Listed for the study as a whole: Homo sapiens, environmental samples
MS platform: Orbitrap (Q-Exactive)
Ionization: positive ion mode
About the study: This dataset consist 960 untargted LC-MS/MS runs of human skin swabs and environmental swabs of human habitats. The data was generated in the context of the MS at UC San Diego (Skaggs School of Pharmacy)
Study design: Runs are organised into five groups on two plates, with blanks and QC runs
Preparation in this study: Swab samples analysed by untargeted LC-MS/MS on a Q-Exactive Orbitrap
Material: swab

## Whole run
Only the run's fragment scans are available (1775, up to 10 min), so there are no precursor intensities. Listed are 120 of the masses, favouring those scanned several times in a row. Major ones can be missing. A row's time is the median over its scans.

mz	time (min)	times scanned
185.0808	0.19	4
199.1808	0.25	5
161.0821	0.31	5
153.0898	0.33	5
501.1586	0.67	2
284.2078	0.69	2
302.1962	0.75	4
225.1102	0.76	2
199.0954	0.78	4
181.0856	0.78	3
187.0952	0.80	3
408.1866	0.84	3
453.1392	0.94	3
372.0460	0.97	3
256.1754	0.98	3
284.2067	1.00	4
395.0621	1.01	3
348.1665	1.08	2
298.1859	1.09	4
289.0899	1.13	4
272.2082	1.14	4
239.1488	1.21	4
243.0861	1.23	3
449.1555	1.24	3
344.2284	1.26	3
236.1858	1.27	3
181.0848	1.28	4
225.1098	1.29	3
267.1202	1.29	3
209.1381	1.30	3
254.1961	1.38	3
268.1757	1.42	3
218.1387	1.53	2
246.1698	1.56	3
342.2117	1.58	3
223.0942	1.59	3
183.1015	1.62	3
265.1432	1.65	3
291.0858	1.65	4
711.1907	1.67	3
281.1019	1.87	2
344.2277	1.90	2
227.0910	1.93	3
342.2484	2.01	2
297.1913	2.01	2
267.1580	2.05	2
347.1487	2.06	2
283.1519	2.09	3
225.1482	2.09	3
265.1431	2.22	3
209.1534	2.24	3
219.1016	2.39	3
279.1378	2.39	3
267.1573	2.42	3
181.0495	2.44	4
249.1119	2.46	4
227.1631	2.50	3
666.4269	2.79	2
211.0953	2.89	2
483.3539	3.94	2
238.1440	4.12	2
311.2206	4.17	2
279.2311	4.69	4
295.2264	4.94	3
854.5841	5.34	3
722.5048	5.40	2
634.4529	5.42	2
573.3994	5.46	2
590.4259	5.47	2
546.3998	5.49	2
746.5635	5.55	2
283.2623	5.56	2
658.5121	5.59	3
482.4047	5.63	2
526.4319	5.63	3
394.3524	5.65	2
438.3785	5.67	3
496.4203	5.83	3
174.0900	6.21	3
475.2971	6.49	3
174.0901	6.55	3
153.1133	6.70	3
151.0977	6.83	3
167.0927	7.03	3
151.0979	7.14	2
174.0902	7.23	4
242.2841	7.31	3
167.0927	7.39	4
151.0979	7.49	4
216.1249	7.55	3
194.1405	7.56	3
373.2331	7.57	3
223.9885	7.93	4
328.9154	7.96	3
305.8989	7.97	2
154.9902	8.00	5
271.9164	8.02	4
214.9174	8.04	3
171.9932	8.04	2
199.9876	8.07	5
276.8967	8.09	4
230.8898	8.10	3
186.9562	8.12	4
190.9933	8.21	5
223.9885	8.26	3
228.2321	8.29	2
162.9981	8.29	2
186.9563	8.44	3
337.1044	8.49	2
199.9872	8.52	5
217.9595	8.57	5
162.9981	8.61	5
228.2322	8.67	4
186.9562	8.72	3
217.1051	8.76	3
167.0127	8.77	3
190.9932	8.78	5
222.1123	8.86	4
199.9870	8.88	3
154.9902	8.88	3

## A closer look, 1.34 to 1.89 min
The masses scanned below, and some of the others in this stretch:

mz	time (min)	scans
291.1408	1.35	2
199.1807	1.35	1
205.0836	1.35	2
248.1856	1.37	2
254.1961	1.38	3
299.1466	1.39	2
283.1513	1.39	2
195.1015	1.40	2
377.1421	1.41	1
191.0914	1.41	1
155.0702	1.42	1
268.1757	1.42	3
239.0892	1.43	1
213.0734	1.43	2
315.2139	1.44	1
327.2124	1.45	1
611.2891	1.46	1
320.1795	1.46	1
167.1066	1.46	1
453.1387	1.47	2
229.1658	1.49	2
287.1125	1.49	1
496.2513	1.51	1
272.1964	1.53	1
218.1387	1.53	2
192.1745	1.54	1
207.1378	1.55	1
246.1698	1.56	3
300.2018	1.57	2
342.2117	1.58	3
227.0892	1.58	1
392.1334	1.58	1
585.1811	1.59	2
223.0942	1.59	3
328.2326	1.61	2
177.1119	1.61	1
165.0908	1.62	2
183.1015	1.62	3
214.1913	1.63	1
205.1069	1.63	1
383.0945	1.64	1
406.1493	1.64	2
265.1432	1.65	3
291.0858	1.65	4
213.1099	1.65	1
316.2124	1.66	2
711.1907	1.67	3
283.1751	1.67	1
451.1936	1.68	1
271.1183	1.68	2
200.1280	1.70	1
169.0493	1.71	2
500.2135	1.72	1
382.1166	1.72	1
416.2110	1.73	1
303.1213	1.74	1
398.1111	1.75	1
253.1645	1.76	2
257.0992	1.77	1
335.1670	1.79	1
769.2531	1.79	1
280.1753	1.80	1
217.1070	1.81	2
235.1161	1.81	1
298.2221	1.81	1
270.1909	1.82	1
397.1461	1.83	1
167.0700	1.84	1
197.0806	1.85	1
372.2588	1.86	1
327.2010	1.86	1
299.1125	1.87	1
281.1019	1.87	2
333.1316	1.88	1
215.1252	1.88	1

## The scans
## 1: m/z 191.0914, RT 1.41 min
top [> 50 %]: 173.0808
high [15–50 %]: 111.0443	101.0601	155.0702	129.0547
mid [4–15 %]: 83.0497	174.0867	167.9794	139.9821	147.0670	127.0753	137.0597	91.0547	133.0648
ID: Tentatively 6-(2-hydroxyethoxy)-6-oxohexanoic acid, O=C(O)CCCCC(=O)OCCO (C8H14O5, [M+H]+). Confidence 0.52.
Assigned peaks:
  173.0808 C8H13O4+ (H2O lost)
  155.0702 C8H11O3+ (2 H2O lost)
  137.0597 C8H9O2+ (3 H2O lost)
  129.0547 C6H9O3+ (C2H6O2 lost)
  127.0753 C7H11O2+ (CH2O2 + H2O lost)
  111.0443 C6H7O2+
  101.0601 C5H9O2+ (C3H6O3 lost)
  91.0547 C7H7+
  83.0497 C5H7O+
Possible structures for C8H14O5 [M+H]+ (probability):
  6-(2-hydroxyethoxy)-6-oxohexanoic acid, O=C(O)CCCCC(=O)OCCO (0.52)
  5-(2-hydroxy-1,3-dioxolan-2-yl)pentanoic acid, O=C(O)CCCCC1(O)OCCO1 (0.03)
  something else (0.45)

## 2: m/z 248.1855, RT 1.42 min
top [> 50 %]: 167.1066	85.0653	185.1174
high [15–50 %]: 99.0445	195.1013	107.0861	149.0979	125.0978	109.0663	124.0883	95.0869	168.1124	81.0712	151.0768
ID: Ion C12H26NO4+, likely [M+NH4]+ of C12H22O4; structure open. Confidence 0.83.
Assigned peaks:
  185.1174 C10H17O3+
  167.1066 C10H15O2+
  107.0861 C8H11+
  99.0445 C5H7O2+
  85.0653 C5H9O+

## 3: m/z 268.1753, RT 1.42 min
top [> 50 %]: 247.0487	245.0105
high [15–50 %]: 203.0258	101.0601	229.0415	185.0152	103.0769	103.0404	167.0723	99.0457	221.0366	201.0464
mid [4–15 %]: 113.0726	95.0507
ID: Tentative composition C11H26NO6+. This scan alone may not settle the call. Much of the strong signal is not assigned to this ion.

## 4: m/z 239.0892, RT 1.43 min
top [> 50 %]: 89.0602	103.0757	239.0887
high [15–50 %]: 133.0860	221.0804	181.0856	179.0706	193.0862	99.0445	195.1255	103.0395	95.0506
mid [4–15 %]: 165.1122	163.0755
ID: Ion C10H16NaO5+, likely [M+Na]+ of C10H16O5; structure open. This scan alone may not settle the call. Confidence 0.87.
Assigned peaks:
  239.0887 C10H16NaO5+ (precursor)
  181.0856 C10H13O3+
  179.0706 C10H11O3+
  163.0755 C10H11O2+
  103.0757 C5H11O2+
  103.0395 C4H7O3+
  99.0445 C5H7O2+
  89.0602 C4H9O2+

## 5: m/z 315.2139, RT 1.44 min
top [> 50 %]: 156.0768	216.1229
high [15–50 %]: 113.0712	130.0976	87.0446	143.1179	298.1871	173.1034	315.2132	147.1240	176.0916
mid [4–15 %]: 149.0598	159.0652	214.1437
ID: Precursor loses NH3 to 298.1871. Tentative formulas, best first: C13H27N6O3+ 0.70. Top candidate: [M+H]+ of C13H26N6O3. If C13H27N6O3+: fragment formulas: 298.1871 C13H24N5O3+, 173.1034 C6H13N4O2+, 156.0768 C6H10N3O2+, 149.0598 C9H9O2+, 147.1240 C5H15N4O+, 143.1179 C7H15N2O+, 130.0976 C5H12N3O+, 113.0712 C5H9N2O+, 87.0446 C4H7O2+. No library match.

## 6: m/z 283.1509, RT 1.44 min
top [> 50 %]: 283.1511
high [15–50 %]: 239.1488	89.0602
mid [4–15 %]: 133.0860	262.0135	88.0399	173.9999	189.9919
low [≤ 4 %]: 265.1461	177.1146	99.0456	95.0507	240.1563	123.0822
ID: Tentative composition C13H24NaO5+. This scan alone may not settle the call.

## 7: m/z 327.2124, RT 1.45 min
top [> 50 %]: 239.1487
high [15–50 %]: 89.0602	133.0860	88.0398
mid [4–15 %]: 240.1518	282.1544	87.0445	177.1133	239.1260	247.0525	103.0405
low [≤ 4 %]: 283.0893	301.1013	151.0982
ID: Ion C13H31N2O7+, likely [M+NH4]+ of C13H27NO7; structure open. Confidence 0.81.
Assigned peaks:
  282.1544 C11H24NO7+ (C2H7N lost)
  239.1487 C10H23O6+ (C3H8N2O lost)
  177.1133 C8H17O4+
  89.0602 C4H9O2+
  88.0398 C3H6NO2+
  87.0445 C4H7O2+

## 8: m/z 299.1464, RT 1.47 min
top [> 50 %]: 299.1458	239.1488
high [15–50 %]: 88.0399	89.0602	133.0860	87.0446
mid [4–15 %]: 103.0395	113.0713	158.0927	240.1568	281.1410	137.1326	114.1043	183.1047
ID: Ion C13H24NaO6+, likely [M+Na]+ of C13H24O6; structure open. This scan alone may not settle the call. Confidence 0.87.
Assigned peaks:
  299.1458 C13H24NaO6+ (precursor)
  239.1488 C10H23O6+ (C3HNa lost)
  137.1326 C10H17+
  103.0395 C4H7O3+
  89.0602 C4H9O2+
  87.0446 C4H7O2+

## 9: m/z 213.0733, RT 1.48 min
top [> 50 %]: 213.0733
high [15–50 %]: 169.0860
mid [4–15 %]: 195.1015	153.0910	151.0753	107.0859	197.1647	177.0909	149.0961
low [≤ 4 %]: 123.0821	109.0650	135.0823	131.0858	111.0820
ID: Appears at about the same time as scan 1, and together they fit one molecule, C8H14O5, as [M+H]+ there and [M+Na]+ here. So this ion is probably C8H14NaO5+.

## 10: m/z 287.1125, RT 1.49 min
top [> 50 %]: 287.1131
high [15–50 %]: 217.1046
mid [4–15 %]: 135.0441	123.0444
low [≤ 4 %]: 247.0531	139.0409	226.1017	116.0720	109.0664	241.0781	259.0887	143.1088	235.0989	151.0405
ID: Tentative composition C13H19O7+. This scan alone may not settle the call.

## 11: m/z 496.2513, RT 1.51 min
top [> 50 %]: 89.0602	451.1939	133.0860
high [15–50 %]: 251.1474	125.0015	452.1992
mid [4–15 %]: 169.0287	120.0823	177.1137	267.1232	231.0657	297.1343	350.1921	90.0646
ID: Tentative composition C20H43KNO10+. Another ion of the same compound would help confirm this. Confidence 0.63.
Assigned peaks:
  451.1939 C18H36KO10+ (C2H7N lost)
  267.1232 C14H19O5+
  89.0602 C4H9O2+

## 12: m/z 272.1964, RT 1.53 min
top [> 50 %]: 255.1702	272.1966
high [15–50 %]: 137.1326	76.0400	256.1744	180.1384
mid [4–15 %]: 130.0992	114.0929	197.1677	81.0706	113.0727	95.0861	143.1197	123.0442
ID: The ion is C13H26N3O3+. This scan alone may not settle the call. Confidence 0.93.
Assigned peaks:
  272.1966 C13H26N3O3+ (precursor)
  255.1702 C13H23N2O3+ (NH3 lost)
  180.1384 C11H18NO+ (C2H8N2O2 lost)
  137.1326 C10H17+
  123.0442 C7H7O2+
  95.0861 C7H11+
  81.0706 C6H9+
  76.0400 C2H6NO2+

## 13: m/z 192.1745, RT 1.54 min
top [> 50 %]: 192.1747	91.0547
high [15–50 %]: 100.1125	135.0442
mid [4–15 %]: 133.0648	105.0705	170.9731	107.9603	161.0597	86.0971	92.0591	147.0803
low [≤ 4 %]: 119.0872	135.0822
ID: Tentatively Benzyl-triethylammonium, CC[N+](CC)(CC)Cc1ccccc1 (C13H22N, [M]+). The call may need more than this one scan. Confidence 0.50.
Assigned peaks:
  192.1747 C13H22N+ (precursor)
  105.0705 C8H9+ (C5H13N lost)
  100.1125 C6H14N+ (C7H8 lost)
  91.0547 C7H7+
  86.0971 C5H12N+
Possible structures for C13H22N [M]+ (probability):
  Benzyl-triethylammonium, CC[N+](CC)(CC)Cc1ccccc1 (0.50)
  something else (0.50)

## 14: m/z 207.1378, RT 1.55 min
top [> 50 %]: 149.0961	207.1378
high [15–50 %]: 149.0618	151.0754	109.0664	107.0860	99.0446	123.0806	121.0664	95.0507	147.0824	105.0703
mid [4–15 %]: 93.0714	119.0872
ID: The ion is C13H19O2+. This scan alone may not settle the call.

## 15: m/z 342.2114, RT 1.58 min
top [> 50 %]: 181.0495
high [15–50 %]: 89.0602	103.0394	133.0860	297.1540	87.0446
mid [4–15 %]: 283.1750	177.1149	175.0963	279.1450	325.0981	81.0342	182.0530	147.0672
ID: Tentative composition C14H32NO8+. Confidence 0.67.
Assigned peaks:
  297.1540 C12H25O8+ (C2H7N lost)
  283.1750 C12H27O7+ (C2H5NO lost)
  279.1450 C12H23O7+
  181.0495 C9H9O4+
  177.1149 C11H15NO+•
  175.0963 C8H15O4+
  103.0394 C4H7O3+
  89.0602 C4H9O2+
  87.0446 C4H7O2+
  81.0342 C5H5O+

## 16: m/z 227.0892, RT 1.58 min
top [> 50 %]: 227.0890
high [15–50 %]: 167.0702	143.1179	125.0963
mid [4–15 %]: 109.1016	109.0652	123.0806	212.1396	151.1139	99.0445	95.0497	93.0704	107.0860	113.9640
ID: The ion is C9H16NaO5+. Another ion of the same compound would help confirm this.

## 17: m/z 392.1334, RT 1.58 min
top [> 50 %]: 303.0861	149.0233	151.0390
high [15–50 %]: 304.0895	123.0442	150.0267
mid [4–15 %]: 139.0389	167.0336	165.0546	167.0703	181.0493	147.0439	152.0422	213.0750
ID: Ion C19H22NO8+, likely [M+NH4]+ of C19H18O8; structure open. Confidence 0.89.
Assigned peaks:
  303.0861 C16H15O6+ (C3H7NO2 lost)
  181.0493 C9H9O4+
  167.0703 C9H11O3+
  167.0336 C8H7O4+
  165.0546 C9H9O3+
  151.0390 C8H7O3+
  149.0233 C8H5O3+
  147.0439 C9H7O2+
  139.0389 C7H7O3+
  123.0442 C7H7O2+

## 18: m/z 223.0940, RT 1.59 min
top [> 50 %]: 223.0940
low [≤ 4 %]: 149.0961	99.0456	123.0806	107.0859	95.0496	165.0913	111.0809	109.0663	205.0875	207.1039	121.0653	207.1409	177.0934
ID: Ion C10H16NaO4+, likely [M+Na]+ of C10H16O4; structure open.

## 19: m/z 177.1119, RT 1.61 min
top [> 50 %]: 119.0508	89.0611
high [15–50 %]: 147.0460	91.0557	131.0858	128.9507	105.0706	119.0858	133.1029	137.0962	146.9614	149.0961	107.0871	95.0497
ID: Tentative composition C8H17O4+. Much of the strong signal is not assigned to this ion.

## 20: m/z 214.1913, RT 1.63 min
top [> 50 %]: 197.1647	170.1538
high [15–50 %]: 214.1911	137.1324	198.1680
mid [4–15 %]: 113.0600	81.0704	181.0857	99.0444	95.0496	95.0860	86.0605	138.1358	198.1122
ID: Ion C11H24N3O+, likely [M+H]+ of C11H23N3O; structure open. Confidence 0.88.
Assigned peaks:
  214.1911 C11H24N3O+ (precursor)
  197.1647 C11H21N2O+ (NH3 lost)
  170.1538 C10H20NO+ (CH4N2 lost)
  137.1324 C10H17+ (CH7N3O lost)
  95.0860 C7H11+
  95.0496 C6H7O+
  86.0605 C4H8NO+
  81.0704 C6H9+
Possible structures for C11H23N3O [M+H]+ (probability):
  (5-amino-1,3,3-trimethylcyclohexyl)methylurea, CC1(C)CC(N)CC(C)(CNC(N)=O)C1 (0.23)
  [3-(aminomethyl)-3,5,5-trimethylcyclohexyl]urea, CC1(C)CC(NC(N)=O)CC(C)(CN)C1 (0.04)
  something else (0.73)

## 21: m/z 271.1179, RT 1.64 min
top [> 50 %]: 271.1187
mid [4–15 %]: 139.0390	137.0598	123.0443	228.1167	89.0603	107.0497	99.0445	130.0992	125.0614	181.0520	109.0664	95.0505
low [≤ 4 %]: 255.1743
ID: Precursor loses C2H8NO4P to 130.0992, C6H10O4 to 125.0614, C6H10O5 to 109.0664. Small ions: 139.0390 C7H7O3+, 123.0443 C7H7O2+, 107.0497 C7H7O+, 99.0445 C5H7O2+, 89.0603 C4H9O2+. Possible markers: 89.0603 (polyethylene glycol unit). No formula scored well. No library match.

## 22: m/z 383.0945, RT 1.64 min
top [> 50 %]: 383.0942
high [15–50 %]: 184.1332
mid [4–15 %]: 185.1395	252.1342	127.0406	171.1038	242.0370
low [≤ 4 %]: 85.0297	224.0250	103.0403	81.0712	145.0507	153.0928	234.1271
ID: The ion is C15H20NaO10+. This scan alone may not settle the call.

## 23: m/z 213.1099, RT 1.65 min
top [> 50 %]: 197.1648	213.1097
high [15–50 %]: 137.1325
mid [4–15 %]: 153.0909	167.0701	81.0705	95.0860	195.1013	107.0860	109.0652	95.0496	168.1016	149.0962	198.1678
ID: Tentative composition C9H18NaO4+. The call may need more than this one scan. Much of the strong signal is not assigned to this ion.

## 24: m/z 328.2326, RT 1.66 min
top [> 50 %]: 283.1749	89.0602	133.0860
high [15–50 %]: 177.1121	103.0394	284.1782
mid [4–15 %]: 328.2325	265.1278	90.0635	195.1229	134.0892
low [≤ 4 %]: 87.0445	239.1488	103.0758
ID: Tentatively CCOCCOCCOCCOCCOCCOCCO (C14H30O7, [M+NH4]+). Confidence 0.61.
Assigned peaks:
  328.2325 C14H34NO7+ (precursor)
  283.1749 C12H27O7+ (C2H7N lost)
  195.1229 C8H19O5+
  177.1121 C8H17O4+
  103.0394 C4H7O3+
  89.0602 C4H9O2+
Possible structures for C14H30O7 [M+NH4]+ (probability):
  CCOCCOCCOCCOCCOCCOCCO (0.61)
  something else (0.39)

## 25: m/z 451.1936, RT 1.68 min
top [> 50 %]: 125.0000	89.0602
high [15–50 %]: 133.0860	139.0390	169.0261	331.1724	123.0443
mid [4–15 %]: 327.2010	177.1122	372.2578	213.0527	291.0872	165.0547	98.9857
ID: Ion C16H36O12P+, likely [M+H]+ of C16H35O12P; structure open. Confidence 0.75.
Assigned peaks:
  327.2010 C14H31O8+
  213.0527 C6H14O6P+
  177.1122 C8H17O4+
  169.0261 C4H10O5P+
  165.0547 C9H9O3+
  139.0390 C7H7O3+
  125.0000 C2H6O4P+
  123.0443 C7H7O2+
  89.0602 C4H9O2+
Possible structures for C16H35O12P [M+H]+ (probability):
  O=P(O)(O)OCCOCCOCCOCCOCCOCCOCCOCCO (in silico) (0.17)
  something else (0.83)

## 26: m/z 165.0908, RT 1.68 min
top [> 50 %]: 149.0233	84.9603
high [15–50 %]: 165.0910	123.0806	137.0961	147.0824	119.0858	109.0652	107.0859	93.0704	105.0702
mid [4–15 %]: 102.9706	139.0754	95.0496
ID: Elutes with scan 18, and together they fit one molecule, C10H16O4, as [M+Na]+ there and [M+H-2H2O]+ here. The ion is then C10H13O2+.
Assigned peaks:
  165.0910 C10H13O2+ (precursor)
  139.0754 C8H11O2+ (C2H2 lost)
  137.0961 C9H13O+ (CO lost)
  123.0806 C8H11O+ (C2H2O lost)
  119.0858 C9H11+ (CH2O2 lost)
  109.0652 C7H9O+ (C3H4O lost)
  107.0859 C8H11+ (C2H2O2 lost)
  105.0702 C8H9+ (C2H4O2 lost)
  95.0496 C6H7O+ (C4H6O lost)
  93.0704 C7H9+ (C3H4O2 lost)
Possible structures (probability):
  1-phenylethyl acetate, CC(=O)OC(C)c1ccccc1 as [M+H]+ (0.07)
  Furfuryl pentanoate, CCCCC(=O)OCc1ccco1 as [M+H-H2O]+ (0.06)
  something else (0.87)

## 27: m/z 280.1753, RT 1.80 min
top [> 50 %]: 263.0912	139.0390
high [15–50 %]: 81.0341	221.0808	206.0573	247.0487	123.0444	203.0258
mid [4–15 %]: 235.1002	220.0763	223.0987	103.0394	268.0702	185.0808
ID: Small ions: 103.0394 C4H7O3+, 81.0341 C5H5O+. No formula scored well. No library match.

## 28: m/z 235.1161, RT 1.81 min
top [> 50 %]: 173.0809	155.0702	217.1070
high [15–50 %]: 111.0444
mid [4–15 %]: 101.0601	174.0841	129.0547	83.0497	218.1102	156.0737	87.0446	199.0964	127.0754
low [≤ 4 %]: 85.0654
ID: Tentatively 6-[2-(2-hydroxyethoxy)ethoxy]-6-oxohexanoic acid, O=C(O)CCCCC(=O)OCCOCCO (C10H18O6, [M+H]+). Confidence 0.52.
Assigned peaks:
  217.1070 C10H17O5+ (H2O lost)
  199.0964 C10H15O4+ (2 H2O lost)
  173.0809 C8H13O4+ (C2H6O2 lost)
  155.0702 C8H11O3+
  129.0547 C6H9O3+
  127.0754 C7H11O2+
  111.0444 C6H7O2+
  101.0601 C5H9O2+
  87.0446 C4H7O2+
  83.0497 C5H7O+
Possible structures for C10H18O6 [M+H]+ (probability):
  6-[2-(2-hydroxyethoxy)ethoxy]-6-oxohexanoic acid, O=C(O)CCCCC(=O)OCCOCCO (0.52)
  bis(2-hydroxyethyl) hexanedioate, O=C(CCCCC(=O)OCCO)OCCO (0.18)
  something else (0.30)

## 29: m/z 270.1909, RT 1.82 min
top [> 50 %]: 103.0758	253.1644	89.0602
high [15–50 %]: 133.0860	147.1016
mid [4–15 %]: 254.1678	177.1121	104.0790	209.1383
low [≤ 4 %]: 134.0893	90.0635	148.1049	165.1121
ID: Best structure, with high confidence: 2,5,8,11,14-Pentaoxahexadecan-16-ol, COCCOCCOCCOCCOCCO (C11H24O6, [M+NH4]+). Confidence 0.95.
Assigned peaks:
  253.1644 C11H25O6+ (NH3 lost)
  209.1383 C9H21O5+ (C2H7NO lost)
  177.1121 C8H17O4+
  147.1016 C7H15O3+
  103.0758 C5H11O2+
  89.0602 C4H9O2+
Possible structures for C11H24O6 [M+NH4]+ (probability):
  2,5,8,11,14-Pentaoxahexadecan-16-ol, COCCOCCOCCOCCOCCO (0.95)
  something else (0.05)

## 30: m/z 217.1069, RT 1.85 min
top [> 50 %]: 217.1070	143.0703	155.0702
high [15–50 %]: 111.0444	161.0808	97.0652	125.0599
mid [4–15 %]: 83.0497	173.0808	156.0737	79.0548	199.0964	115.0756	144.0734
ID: The ion is C10H17O5+. Confidence 0.95.
Assigned peaks:
  217.1070 C10H17O5+ (precursor)
  199.0964 C10H15O4+ (H2O lost)
  173.0808 C8H13O4+ (C2H4O lost)
  161.0808 C7H13O4+ (C3H4O lost)
  155.0702 C8H11O3+ (C2H6O2 lost)
  143.0703 C7H11O3+ (C3H6O2 lost)
  125.0599 C7H9O2+ (C3H8O3 lost)
  115.0756 C6H11O2+
  111.0444 C6H7O2+
  97.0652 C6H9O+
  83.0497 C5H7O+
  79.0548 C6H7+

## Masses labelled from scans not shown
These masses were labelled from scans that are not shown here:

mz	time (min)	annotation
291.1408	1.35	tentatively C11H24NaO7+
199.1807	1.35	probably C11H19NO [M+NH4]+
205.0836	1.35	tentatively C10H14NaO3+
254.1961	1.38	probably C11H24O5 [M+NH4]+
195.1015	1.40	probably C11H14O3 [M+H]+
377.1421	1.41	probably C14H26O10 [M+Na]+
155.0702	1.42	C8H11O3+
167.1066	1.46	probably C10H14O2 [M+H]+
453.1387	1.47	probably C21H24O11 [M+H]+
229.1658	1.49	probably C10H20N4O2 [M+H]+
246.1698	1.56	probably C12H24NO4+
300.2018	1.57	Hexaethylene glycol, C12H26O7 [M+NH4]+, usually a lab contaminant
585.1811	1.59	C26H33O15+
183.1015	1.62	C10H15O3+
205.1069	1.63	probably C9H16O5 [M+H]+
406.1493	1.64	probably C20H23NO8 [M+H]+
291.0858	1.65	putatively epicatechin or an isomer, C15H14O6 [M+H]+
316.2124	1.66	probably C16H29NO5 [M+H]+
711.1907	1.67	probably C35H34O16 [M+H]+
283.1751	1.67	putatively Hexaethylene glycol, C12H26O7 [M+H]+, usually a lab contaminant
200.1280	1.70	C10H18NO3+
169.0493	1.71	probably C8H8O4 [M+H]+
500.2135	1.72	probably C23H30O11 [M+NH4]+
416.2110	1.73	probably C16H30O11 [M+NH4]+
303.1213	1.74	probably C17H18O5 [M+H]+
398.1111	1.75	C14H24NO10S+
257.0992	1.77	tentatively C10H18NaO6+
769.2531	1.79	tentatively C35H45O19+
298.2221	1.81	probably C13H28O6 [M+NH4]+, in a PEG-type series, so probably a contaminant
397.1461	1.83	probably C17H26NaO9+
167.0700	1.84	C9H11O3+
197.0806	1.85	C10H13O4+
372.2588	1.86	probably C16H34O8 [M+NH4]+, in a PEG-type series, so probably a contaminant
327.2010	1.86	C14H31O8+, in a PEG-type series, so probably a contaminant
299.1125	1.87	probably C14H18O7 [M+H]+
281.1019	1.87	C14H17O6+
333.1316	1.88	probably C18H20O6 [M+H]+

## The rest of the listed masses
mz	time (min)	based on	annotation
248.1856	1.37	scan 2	probably C12H22O4 [M+NH4]+
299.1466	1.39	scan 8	probably C13H24O6 [M+Na]+
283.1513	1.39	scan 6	tentatively C13H24NaO5+
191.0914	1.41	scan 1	tentatively 6-(2-hydroxyethoxy)-6-oxohexanoic acid, C8H14O5 [M+H]+, usually a lab contaminant
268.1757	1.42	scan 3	tentatively C11H26NO6+ (the spectrum may be mixed)
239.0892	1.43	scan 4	probably C10H16O5 [M+Na]+
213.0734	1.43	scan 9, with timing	probably [M+Na]+ of the molecule that gives 191.0914 (tentatively 6-(2-hydroxyethoxy)-6-oxohexanoic acid), usually a lab contaminant
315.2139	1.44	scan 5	no label
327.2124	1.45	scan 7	probably C13H27NO7 [M+NH4]+
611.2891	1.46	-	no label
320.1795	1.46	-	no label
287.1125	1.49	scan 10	tentatively C13H19O7+
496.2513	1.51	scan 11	tentatively C20H43KNO10+
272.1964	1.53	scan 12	probably C13H26N3O3+
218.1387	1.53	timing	probably [M+NH4]+ of the molecule that gives 223.0942 (C10H16O4)
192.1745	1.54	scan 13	tentatively Benzyl-triethylammonium, C13H22N [M]+, usually a lab contaminant
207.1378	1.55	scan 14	probably C13H19O2+
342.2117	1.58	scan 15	tentatively C14H32NO8+
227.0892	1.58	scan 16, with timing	probably [M+Na]+ of the molecule that gives 205.1069 (C9H16O5)
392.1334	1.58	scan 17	probably C19H18O8 [M+NH4]+
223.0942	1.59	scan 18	probably C10H16O4 [M+Na]+
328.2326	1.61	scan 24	tentatively CCOCCOCCOCCOCCOCCOCCO, C14H30O7 [M+NH4]+, usually a lab contaminant
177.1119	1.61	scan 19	tentatively C8H17O4+ (the spectrum may be mixed)
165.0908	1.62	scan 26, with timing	probably [M+H-2H2O]+ of the molecule that gives 223.0942 (C10H16O4)
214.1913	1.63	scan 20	probably C11H23N3O [M+H]+
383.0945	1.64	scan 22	probably C15H20NaO10+
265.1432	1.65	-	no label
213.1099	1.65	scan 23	tentatively C9H18NaO4+ (the spectrum may be mixed)
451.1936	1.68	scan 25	probably C16H35O12P [M+H]+
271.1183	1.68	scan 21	no label
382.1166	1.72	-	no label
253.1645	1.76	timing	probably [M+H]+ of the molecule that gives 270.1909 (2,5,8,11,14-Pentaoxahexadecan-16-ol), usually a lab contaminant
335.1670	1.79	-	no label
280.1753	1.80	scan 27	no label
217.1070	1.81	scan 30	C10H17O5+
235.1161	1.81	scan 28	tentatively 6-[2-(2-hydroxyethoxy)ethoxy]-6-oxohexanoic acid, C10H18O6 [M+H]+, usually a lab contaminant
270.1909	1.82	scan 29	2,5,8,11,14-Pentaoxahexadecan-16-ol, C11H24O6 [M+NH4]+, usually a lab contaminant
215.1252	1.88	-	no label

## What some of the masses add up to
- At 1.41 min, 2 masses probably come from one molecule, tentatively 6-(2-hydroxyethoxy)-6-oxohexanoic acid (C8H14O5), usually a lab contaminant: 191.0914 [M+H]+ and 213.0734 [M+Na]+.
- At 1.59 min, 3 masses probably come from one molecule, C10H16O4: 223.0942 [M+Na]+, 218.1387 [M+NH4]+ and 165.0908 [M+H-2H2O]+.
- At 1.63 min, 2 masses probably come from one molecule, C9H16O5: 205.1069 [M+H]+ and 227.0892 [M+Na]+.
- At 1.82 min, 2 masses probably come from one molecule, 2,5,8,11,14-Pentaoxahexadecan-16-ol (C11H24O6), usually a lab contaminant: 270.1909 [M+NH4]+ and 253.1645 [M+H]+.